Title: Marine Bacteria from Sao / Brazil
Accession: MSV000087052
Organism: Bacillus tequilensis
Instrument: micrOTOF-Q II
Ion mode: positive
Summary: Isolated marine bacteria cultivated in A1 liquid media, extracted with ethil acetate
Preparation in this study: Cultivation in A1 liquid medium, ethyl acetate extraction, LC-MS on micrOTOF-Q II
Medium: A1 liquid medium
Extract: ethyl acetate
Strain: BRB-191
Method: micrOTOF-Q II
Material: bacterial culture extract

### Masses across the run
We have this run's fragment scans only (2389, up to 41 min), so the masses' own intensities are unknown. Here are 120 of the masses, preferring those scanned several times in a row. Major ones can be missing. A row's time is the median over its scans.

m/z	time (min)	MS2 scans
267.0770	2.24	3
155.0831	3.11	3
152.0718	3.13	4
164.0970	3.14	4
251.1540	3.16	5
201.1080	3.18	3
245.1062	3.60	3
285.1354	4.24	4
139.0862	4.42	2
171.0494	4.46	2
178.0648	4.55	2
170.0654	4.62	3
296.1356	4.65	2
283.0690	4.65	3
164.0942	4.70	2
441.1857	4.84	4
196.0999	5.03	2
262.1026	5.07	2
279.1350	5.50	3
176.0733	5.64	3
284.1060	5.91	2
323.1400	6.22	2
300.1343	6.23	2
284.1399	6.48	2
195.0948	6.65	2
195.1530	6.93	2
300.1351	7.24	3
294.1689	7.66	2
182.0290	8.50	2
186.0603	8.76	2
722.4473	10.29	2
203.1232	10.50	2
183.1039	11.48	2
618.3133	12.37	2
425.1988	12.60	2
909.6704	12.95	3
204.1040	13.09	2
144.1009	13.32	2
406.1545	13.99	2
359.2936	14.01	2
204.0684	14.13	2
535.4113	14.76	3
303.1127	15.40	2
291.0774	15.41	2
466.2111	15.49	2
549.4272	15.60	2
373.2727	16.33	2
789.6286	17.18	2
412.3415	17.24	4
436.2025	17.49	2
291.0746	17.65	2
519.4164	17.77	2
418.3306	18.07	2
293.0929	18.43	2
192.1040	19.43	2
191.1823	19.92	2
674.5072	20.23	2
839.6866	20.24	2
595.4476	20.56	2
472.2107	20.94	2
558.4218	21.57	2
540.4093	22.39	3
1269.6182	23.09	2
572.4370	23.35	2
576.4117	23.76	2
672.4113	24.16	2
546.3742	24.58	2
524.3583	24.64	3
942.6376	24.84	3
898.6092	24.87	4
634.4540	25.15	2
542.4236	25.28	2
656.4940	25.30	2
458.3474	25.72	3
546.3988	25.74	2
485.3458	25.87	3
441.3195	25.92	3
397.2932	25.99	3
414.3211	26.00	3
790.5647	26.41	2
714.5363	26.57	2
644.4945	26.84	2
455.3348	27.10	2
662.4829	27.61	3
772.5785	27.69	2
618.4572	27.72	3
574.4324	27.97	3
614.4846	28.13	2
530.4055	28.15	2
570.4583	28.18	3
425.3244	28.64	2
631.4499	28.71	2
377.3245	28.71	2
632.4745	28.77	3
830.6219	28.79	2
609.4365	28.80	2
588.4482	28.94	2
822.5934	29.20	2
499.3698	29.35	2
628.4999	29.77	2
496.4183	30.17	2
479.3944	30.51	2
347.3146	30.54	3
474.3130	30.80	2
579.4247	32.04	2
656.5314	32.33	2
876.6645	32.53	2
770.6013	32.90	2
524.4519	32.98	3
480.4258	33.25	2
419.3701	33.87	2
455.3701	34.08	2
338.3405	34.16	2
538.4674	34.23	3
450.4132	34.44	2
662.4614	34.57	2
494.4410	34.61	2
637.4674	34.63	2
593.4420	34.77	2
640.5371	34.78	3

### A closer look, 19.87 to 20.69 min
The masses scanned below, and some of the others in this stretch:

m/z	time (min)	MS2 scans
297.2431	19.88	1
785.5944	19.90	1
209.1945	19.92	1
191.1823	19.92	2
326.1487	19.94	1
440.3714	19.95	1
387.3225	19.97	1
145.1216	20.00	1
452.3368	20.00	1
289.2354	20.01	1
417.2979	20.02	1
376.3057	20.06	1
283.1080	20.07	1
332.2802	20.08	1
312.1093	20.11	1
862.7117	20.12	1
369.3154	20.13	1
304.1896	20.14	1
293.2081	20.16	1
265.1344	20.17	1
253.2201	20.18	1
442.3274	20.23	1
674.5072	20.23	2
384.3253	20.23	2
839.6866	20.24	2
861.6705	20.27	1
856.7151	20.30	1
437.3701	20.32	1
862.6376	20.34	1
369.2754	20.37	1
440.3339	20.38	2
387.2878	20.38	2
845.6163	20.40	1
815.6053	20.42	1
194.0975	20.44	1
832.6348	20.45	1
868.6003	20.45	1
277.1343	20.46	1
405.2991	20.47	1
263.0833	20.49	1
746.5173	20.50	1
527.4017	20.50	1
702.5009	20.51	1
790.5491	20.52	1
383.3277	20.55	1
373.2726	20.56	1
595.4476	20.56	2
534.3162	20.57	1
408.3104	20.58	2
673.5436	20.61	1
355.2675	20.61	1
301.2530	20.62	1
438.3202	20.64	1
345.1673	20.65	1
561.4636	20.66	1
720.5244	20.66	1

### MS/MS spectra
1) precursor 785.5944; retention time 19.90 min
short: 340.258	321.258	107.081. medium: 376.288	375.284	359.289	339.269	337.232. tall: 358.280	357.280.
The ion is C48H81O8+. Confidence 1.00. Class: Steroids and steroid derivatives.
Peak formulas, by exact mass:
  m/z 375.284 C24H39O3+
  m/z 359.289 C24H39O2+
  m/z 357.280 C24H37O2+
  m/z 339.269 C24H35O+

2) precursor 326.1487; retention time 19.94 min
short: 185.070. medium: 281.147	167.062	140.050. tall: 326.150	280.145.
Ion C18H20N3O3+, likely [M+H]+ of C18H19N3O3; structure open. Confidence 1.00.
Peak formulas, by exact mass:
  m/z 326.150 precursor
  m/z 280.145 C17H18N3O+
  m/z 140.050 C10H6N+
Ranked candidates for C18H19N3O3 [M+H]+:
  CC(C)CC(NC(=O)c1cc2c(cn1)[nH]c1ccccc12)C(=O)O, p=0.09
  CCC(C)C(NC(=O)c1cc2c(cn1)[nH]c1ccccc12)C(=O)O, p=0.05
  not listed, p=0.86

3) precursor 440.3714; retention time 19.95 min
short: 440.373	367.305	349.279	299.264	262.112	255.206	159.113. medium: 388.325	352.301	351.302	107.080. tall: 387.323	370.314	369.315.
[M+NH4]+ of C26H46O4; a weak lead is CC(CCC(C)(C)O)C1CCC2C3C(O)CC4CC(O)CCC4(C)C3CC(O)C12C or something close to it. Confidence 0.50. Class: Steroids and steroid derivatives.
Peak formulas, by exact mass:
  m/z 440.373 precursor
  m/z 387.323 C26H43O2+
  m/z 369.315 C26H41O+
  m/z 352.301 C25H38N+
  m/z 351.302 C26H39+
Ranked candidates for C26H46O4 [M+NH4]+:
  CC(CCC(C)(C)O)C1CCC2C3C(O)CC4CC(O)CCC4(C)C3CC(O)C12C, p=0.41
  CCC(O)CCC(C)C1CCC2C3C(O)CC4CC(O)CCC4(C)C3CC(O)C12C, p=0.10
  not listed, p=0.49

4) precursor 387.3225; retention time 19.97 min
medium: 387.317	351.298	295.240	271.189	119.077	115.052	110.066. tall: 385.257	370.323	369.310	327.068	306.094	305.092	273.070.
Neutral losses: H2O to 369.310, 2 H2O to 351.298.

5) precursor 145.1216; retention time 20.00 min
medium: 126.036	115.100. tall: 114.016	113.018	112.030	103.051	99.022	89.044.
Best ion formula, uncertain: C8H17O2+. Some main peaks are unassigned, so the spectrum may be mixed.

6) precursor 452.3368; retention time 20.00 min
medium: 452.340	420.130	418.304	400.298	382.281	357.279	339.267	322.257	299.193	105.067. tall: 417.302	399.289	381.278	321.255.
The ion is C26H46NO5+. Confidence 0.98.
Peak formulas, by exact mass:
  m/z 417.302 C26H41O4+
  m/z 399.289 C26H39O3+
  m/z 381.278 C26H37O2+
  m/z 357.279 C24H37O2+
  m/z 339.267 C24H35O+
  m/z 321.255 C24H33+

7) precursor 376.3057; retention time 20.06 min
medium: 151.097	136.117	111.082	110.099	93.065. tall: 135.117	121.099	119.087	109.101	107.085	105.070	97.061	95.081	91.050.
By mass alone: 135.117 C10H15+, 109.101 C8H13+, 105.070 C8H9+.

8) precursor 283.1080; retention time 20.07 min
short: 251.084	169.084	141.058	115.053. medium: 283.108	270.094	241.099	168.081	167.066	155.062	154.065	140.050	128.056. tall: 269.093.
Best ion formula, uncertain: C16H15N2O3+. Confidence 0.52.
Peak formulas, by exact mass:
  m/z 283.108 precursor
  m/z 269.093 C15H13N2O3+
  m/z 241.099 C14H13N2O2+
  m/z 168.081 C12H10N+
  m/z 154.065 C11H8N+
  m/z 140.050 C10H6N+

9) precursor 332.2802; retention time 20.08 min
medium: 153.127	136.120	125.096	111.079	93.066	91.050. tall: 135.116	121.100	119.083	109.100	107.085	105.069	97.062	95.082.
Ion C18H38NO4+, likely [M+NH4]+ of C18H34O4; structure open. Confidence 0.88.
Peak formulas, by exact mass:
  m/z 153.127 C10H17O+
  m/z 135.116 C10H15+
  m/z 125.096 C8H13O+
  m/z 121.100 C9H13+
  m/z 111.079 C7H11O+
  m/z 109.100 C8H13+
  m/z 107.085 C8H11+
  m/z 105.069 C8H9+

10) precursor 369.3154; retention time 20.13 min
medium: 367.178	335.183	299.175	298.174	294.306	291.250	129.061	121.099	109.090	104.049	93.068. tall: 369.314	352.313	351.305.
Neutral losses: H2O to 351.305. By mass alone: 104.049 C7H6N+.

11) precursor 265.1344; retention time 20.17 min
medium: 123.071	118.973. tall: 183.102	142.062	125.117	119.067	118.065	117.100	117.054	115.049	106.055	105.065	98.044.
By mass alone: 118.065 C8H8N+.

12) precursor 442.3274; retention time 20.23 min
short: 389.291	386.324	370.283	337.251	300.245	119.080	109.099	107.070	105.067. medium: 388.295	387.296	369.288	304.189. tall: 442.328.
Neutral losses: 3 H2O to 388.295. By mass alone: 119.080 C4H11N2O2+.

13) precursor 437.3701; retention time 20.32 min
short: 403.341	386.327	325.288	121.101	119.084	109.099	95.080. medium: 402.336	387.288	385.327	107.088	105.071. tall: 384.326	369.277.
Tentative formulas, best first: C26H49N2O3+ 0.20.

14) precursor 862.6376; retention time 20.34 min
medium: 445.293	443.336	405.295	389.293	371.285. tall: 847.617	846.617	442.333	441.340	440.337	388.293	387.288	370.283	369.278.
The ion is C50H88NO10+. This ion alone may not settle the call. Confidence 0.91.
Peak formulas, by exact mass:
  m/z 445.293 C27H41O5+
  m/z 442.333 C28H44NO3+
  m/z 440.337 C25H46NO5+
  m/z 405.295 C25H41O4+
  m/z 387.288 C25H39O3+
  m/z 369.278 C25H37O2+

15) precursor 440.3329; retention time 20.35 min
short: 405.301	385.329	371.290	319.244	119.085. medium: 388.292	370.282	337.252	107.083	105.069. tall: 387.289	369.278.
Ion C25H46NO5+, likely [M+NH4]+ of C25H42O5; structure open. Confidence 0.97. Class: Steroids and steroid derivatives.
Peak formulas, by exact mass:
  m/z 387.289 C25H39O3+
  m/z 369.278 C25H37O2+
  m/z 337.252 C24H33O+
  m/z 119.085 C9H11+
  m/z 105.069 C8H9+
Ranked candidates for C25H42O5 [M+NH4]+:
  Homocholic acid, CC(CCCC(=O)O)C1CCC2C3C(O)CC4CC(O)CCC4(C)C3CC(O)C12C, p=0.07
  7-Methyl-cholic acid, CC(CCC(=O)O)C1CCC2C3C(CC(O)C12C)C1(C)CCC(O)CC1CC3(C)O, p=0.06
  Cholic Acid, Methyl Ester, COC(=O)CCC(C)C1CCC2C3C(O)CC4CC(O)CCC4(C)C3CC(O)C12C, p=0.06
  COC(=O)CCC(C)C1CC(O)C2C3C(O)CC4CC(O)CCC4(C)C3CCC12C, p=0.04
  not listed, p=0.77

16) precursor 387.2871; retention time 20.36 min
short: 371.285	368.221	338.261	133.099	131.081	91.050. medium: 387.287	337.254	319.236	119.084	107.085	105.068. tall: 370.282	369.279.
Elutes with scan 15, and together they fit one molecule, C25H42O5, as [M+NH4]+ there and [M+H-2H2O]+ here. The ion is then C25H39O3+.
Peak formulas, by exact mass:
  m/z 387.287 precursor
  m/z 369.279 C25H37O2+
  m/z 337.254 C24H33O+
  m/z 119.084 C9H11+
  m/z 107.085 C8H11+
  m/z 105.068 C8H9+

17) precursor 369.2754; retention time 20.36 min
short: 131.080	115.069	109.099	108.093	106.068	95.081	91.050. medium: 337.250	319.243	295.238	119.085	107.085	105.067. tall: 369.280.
Best ion formula, uncertain: C25H37O2+. This ion alone may not settle the call. Confidence 0.63.
Peak formulas, by exact mass:
  m/z 369.280 precursor
  m/z 337.250 C24H33O+
  m/z 319.243 C24H31+
  m/z 295.238 C22H31+
  m/z 119.085 C9H11+
  m/z 109.099 C8H13+
  m/z 107.085 C8H11+

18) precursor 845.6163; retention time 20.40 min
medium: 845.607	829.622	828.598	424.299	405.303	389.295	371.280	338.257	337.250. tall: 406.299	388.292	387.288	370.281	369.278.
The ion is C50H85O10+. Confidence 0.99. Class: Steroids and steroid derivatives.
Peak formulas, by exact mass:
  m/z 845.607 precursor
  m/z 387.288 C25H39O3+
  m/z 369.278 C25H37O2+
  m/z 337.250 C24H33O+

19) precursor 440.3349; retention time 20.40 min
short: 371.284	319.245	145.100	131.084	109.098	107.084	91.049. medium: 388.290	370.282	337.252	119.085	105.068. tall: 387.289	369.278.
The ion is C25H46NO5+. Confidence 1.00. Class: Steroids and steroid derivatives.
Peak formulas, by exact mass:
  m/z 387.289 C25H39O3+
  m/z 369.278 C25H37O2+
  m/z 337.252 C24H33O+
  m/z 319.245 C17H35O5+
  m/z 119.085 C9H11+
  m/z 107.084 C8H11+
  m/z 105.068 C8H9+

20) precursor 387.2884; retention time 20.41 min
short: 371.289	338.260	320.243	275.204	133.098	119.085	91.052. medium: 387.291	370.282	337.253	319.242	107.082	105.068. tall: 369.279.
Elutes with scan 15, and the two masses fit one molecule, C25H42O5, as [M+NH4]+ there and [M+H-2H2O]+ here. The ion is then C25H39O3+.
Peak formulas, by exact mass:
  m/z 387.291 precursor
  m/z 369.279 C25H37O2+
  m/z 337.253 C24H33O+
  m/z 319.242 C24H31+
  m/z 119.085 C9H11+
  m/z 105.068 C8H9+

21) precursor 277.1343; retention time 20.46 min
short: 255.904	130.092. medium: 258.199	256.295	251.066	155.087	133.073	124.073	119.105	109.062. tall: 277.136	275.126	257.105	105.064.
By mass alone: 119.105 C6H15O2+, 105.064 C3H9N2O2+.

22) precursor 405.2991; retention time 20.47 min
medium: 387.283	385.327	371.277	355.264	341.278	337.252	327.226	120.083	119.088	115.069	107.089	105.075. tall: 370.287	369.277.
Ion C25H41O4+, likely [M+H]+ of C25H40O4; structure open. Confidence 0.79.
Peak formulas, by exact mass:
  m/z 369.277 C25H37O2+
  m/z 355.264 C24H35O2+
  m/z 341.278 C24H37O+
  m/z 337.252 C24H33O+

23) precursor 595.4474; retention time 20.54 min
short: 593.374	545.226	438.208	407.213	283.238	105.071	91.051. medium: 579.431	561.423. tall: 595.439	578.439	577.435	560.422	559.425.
Ion C37H59N2O4+, likely [M+H]+ of C37H58N2O4; structure open. Confidence 0.88. Class: Steroids and steroid derivatives.
Peak formulas, by exact mass:
  m/z 595.439 precursor
  m/z 577.435 C37H57N2O3+
  m/z 559.425 C37H55N2O2+
  m/z 105.071 C8H9+
Ranked candidates for C37H58N2O4 [M+H]+:
  CC(CCC(=O)NCCCCCNC(=O)Cc1ccccc1)C1CCC2C3CCC4CC(O)CCC4(C)C3CC(O)C12C (in silico), p=0.14
  not listed, p=0.86

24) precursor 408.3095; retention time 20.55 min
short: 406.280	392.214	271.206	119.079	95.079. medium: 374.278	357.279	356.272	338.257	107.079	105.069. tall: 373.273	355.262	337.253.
[M+NH4]+ of C24H38O4; best candidate, uncertain: 3a,7k-chenodeoxy-cholic-acid, CC(CCC(=O)O)C1CCC2C3C(=O)CC4CC(O)CCC4(C)C3CCC12C. Confidence 0.59. Class: Steroids and steroid derivatives.
Peak formulas, by exact mass:
  m/z 373.273 C24H37O3+
  m/z 355.262 C24H35O2+
  m/z 337.253 C24H33O+
  m/z 105.069 C8H9+
Ranked candidates for C24H38O4 [M+NH4]+:
  3a,7k-chenodeoxy-cholic-acid, CC(CCC(=O)O)C1CCC2C3C(=O)CC4CC(O)CCC4(C)C3CCC12C, p=0.59
  12alpha-hydroxy-3-oxo-5beta-cholan-24-oate, CC(CCC(=O)O)C1CCC2C3CCC4CC(=O)CCC4(C)C3CC(O)C12C, p=0.17
  CC(CCC(=O)O)C1CCC2C3CC(=O)C4CC(O)CCC4(C)C3CCC12C, p=0.05
  not listed, p=0.19

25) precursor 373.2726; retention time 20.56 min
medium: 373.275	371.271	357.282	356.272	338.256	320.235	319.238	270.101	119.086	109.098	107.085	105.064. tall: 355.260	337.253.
Elutes with scan 24, and together they fit one molecule, C24H38O4, as [M+NH4]+ there and [M+H-H2O]+ here. So this ion is probably C24H37O3+.
Peak formulas, by exact mass:
  m/z 355.260 C24H35O2+
  m/z 337.253 C24H33O+
  m/z 319.238 C24H31+
  m/z 119.086 C9H11+
  m/z 107.085 C8H11+

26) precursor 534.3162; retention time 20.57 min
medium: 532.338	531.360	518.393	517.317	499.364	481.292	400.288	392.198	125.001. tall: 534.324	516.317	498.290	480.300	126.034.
Neutral losses: 2 H2O to 498.290.

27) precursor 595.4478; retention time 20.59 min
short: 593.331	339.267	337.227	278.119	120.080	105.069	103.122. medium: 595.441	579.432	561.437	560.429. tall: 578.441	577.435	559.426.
Ion C37H59N2O4+, likely [M+H]+ of C37H58N2O4; structure open. Confidence 0.84. Class: Steroids and steroid derivatives. This scan alone may not settle the call.
Peak formulas, by exact mass:
  m/z 595.441 precursor
  m/z 577.435 C37H57N2O3+
  m/z 559.426 C37H55N2O2+
Ranked candidates for C37H58N2O4 [M+H]+:
  CC(CCC(=O)NCCCCCNC(=O)Cc1ccccc1)C1CCC2C3CCC4CC(O)CCC4(C)C3CC(O)C12C (in silico), p=0.11
  not listed, p=0.89

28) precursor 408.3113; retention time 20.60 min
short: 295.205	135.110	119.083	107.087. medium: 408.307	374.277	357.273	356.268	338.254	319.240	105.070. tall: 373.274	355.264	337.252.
[M+NH4]+ of C24H38O4; best candidate, uncertain: 3a,7k-chenodeoxy-cholic-acid, CC(CCC(=O)O)C1CCC2C3C(=O)CC4CC(O)CCC4(C)C3CCC12C. Confidence 0.59. Class: Steroids and steroid derivatives.
Peak formulas, by exact mass:
  m/z 408.307 precursor
  m/z 373.274 C24H37O3+
  m/z 355.264 C24H35O2+
  m/z 337.252 C24H33O+
  m/z 319.240 C24H31+
  m/z 105.070 C8H9+
Ranked candidates for C24H38O4 [M+NH4]+:
  3a,7k-chenodeoxy-cholic-acid, CC(CCC(=O)O)C1CCC2C3C(=O)CC4CC(O)CCC4(C)C3CCC12C, p=0.59
  12alpha-hydroxy-3-oxo-5beta-cholan-24-oate, CC(CCC(=O)O)C1CCC2C3CCC4CC(=O)CCC4(C)C3CC(O)C12C, p=0.17
  CC(CCC(=O)O)C1CCC2C3CC(=O)C4CC(O)CCC4(C)C3CCC12C, p=0.05
  not listed, p=0.19

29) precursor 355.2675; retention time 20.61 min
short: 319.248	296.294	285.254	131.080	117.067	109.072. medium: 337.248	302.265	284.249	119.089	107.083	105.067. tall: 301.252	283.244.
Tentative formulas, best first: C21H39O2S+ 0.22.

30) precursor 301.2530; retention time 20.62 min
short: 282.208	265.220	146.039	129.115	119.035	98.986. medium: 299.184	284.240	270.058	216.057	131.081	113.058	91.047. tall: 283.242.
Best ion formula, uncertain: C21H33O+. Confidence 0.69.
Peak formulas, by exact mass:
  m/z 283.242 C21H31+

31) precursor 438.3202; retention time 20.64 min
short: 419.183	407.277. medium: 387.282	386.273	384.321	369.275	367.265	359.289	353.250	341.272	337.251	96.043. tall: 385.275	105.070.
Best ion formula, uncertain: C25H44NO5+. Confidence 0.71.
Peak formulas, by exact mass:
  m/z 407.277 C24H39O5+
  m/z 385.275 C25H37O3+
  m/z 367.265 C25H35O2+
  m/z 359.289 C24H39O2+
  m/z 353.250 C24H33O2+
  m/z 337.251 C24H33O+
  m/z 105.070 C8H9+
  m/z 96.043 C5H6NO+

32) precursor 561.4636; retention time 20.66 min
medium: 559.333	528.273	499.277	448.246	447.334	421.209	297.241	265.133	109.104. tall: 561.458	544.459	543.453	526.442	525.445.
Neutral losses: H2O to 543.453.

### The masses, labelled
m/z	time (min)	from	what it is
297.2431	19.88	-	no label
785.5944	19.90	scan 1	C48H81O8+
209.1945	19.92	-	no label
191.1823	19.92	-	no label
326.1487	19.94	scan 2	probably C18H19N3O3 [M+H]+
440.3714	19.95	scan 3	tentatively CC(CCC(C)(C)O)C1CCC2C3C(O)CC4CC(O)CCC4(C)C3CC(O)C12C or an isomer, C26H46O4 [M+NH4]+
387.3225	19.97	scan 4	no label
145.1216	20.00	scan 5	tentatively C8H17O2+ (the spectrum may be mixed)
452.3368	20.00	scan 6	C26H46NO5+
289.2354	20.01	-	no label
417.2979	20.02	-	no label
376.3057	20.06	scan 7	no label
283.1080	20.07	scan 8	tentatively C16H15N2O3+
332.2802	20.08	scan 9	probably C18H34O4 [M+NH4]+
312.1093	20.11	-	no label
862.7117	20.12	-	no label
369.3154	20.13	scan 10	no label
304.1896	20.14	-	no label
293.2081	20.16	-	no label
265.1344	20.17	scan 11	no label
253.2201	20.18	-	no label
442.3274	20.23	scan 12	no label
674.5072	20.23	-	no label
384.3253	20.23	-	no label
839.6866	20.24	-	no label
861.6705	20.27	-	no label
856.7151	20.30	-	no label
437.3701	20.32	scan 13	no label
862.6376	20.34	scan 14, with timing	probably [2M+NH4]+ of the molecule that gives 440.3339 (C25H42O5)
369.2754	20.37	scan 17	tentatively C25H37O2+
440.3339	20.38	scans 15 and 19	probably C25H42O5 [M+NH4]+
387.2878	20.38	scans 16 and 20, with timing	probably [M+H-2H2O]+ of the molecule that gives 440.3339 (C25H42O5)
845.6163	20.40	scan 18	C50H85O10+
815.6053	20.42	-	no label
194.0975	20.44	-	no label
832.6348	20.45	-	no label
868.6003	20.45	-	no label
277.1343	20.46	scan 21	no label
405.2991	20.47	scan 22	probably C25H40O4 [M+H]+
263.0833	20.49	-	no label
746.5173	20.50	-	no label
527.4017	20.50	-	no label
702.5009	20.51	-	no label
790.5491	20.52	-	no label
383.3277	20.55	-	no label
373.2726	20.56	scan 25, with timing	probably [M+H-H2O]+ of the molecule that gives 408.3104 (tentatively 3a,7k-chenodeoxy-cholic-acid)
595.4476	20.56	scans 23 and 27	probably C37H58N2O4 [M+H]+
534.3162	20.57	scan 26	no label
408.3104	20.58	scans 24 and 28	tentatively 3a,7k-chenodeoxy-cholic-acid, C24H38O4 [M+NH4]+
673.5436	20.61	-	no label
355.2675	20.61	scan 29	no label
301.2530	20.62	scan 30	tentatively C21H33O+
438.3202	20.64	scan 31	tentatively C25H44NO5+
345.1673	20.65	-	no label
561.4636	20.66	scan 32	no label
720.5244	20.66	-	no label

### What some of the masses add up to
- At 20.38 min, 3 masses probably come from one molecule, C25H42O5: 440.3339 [M+NH4]+, 387.2878 [M+H-2H2O]+ and 862.6376 [2M+NH4]+.
- At 20.58 min, 2 masses probably come from one molecule, tentatively 3a,7k-chenodeoxy-cholic-acid (C24H38O4): 408.3104 [M+NH4]+ and 373.2726 [M+H-H2O]+.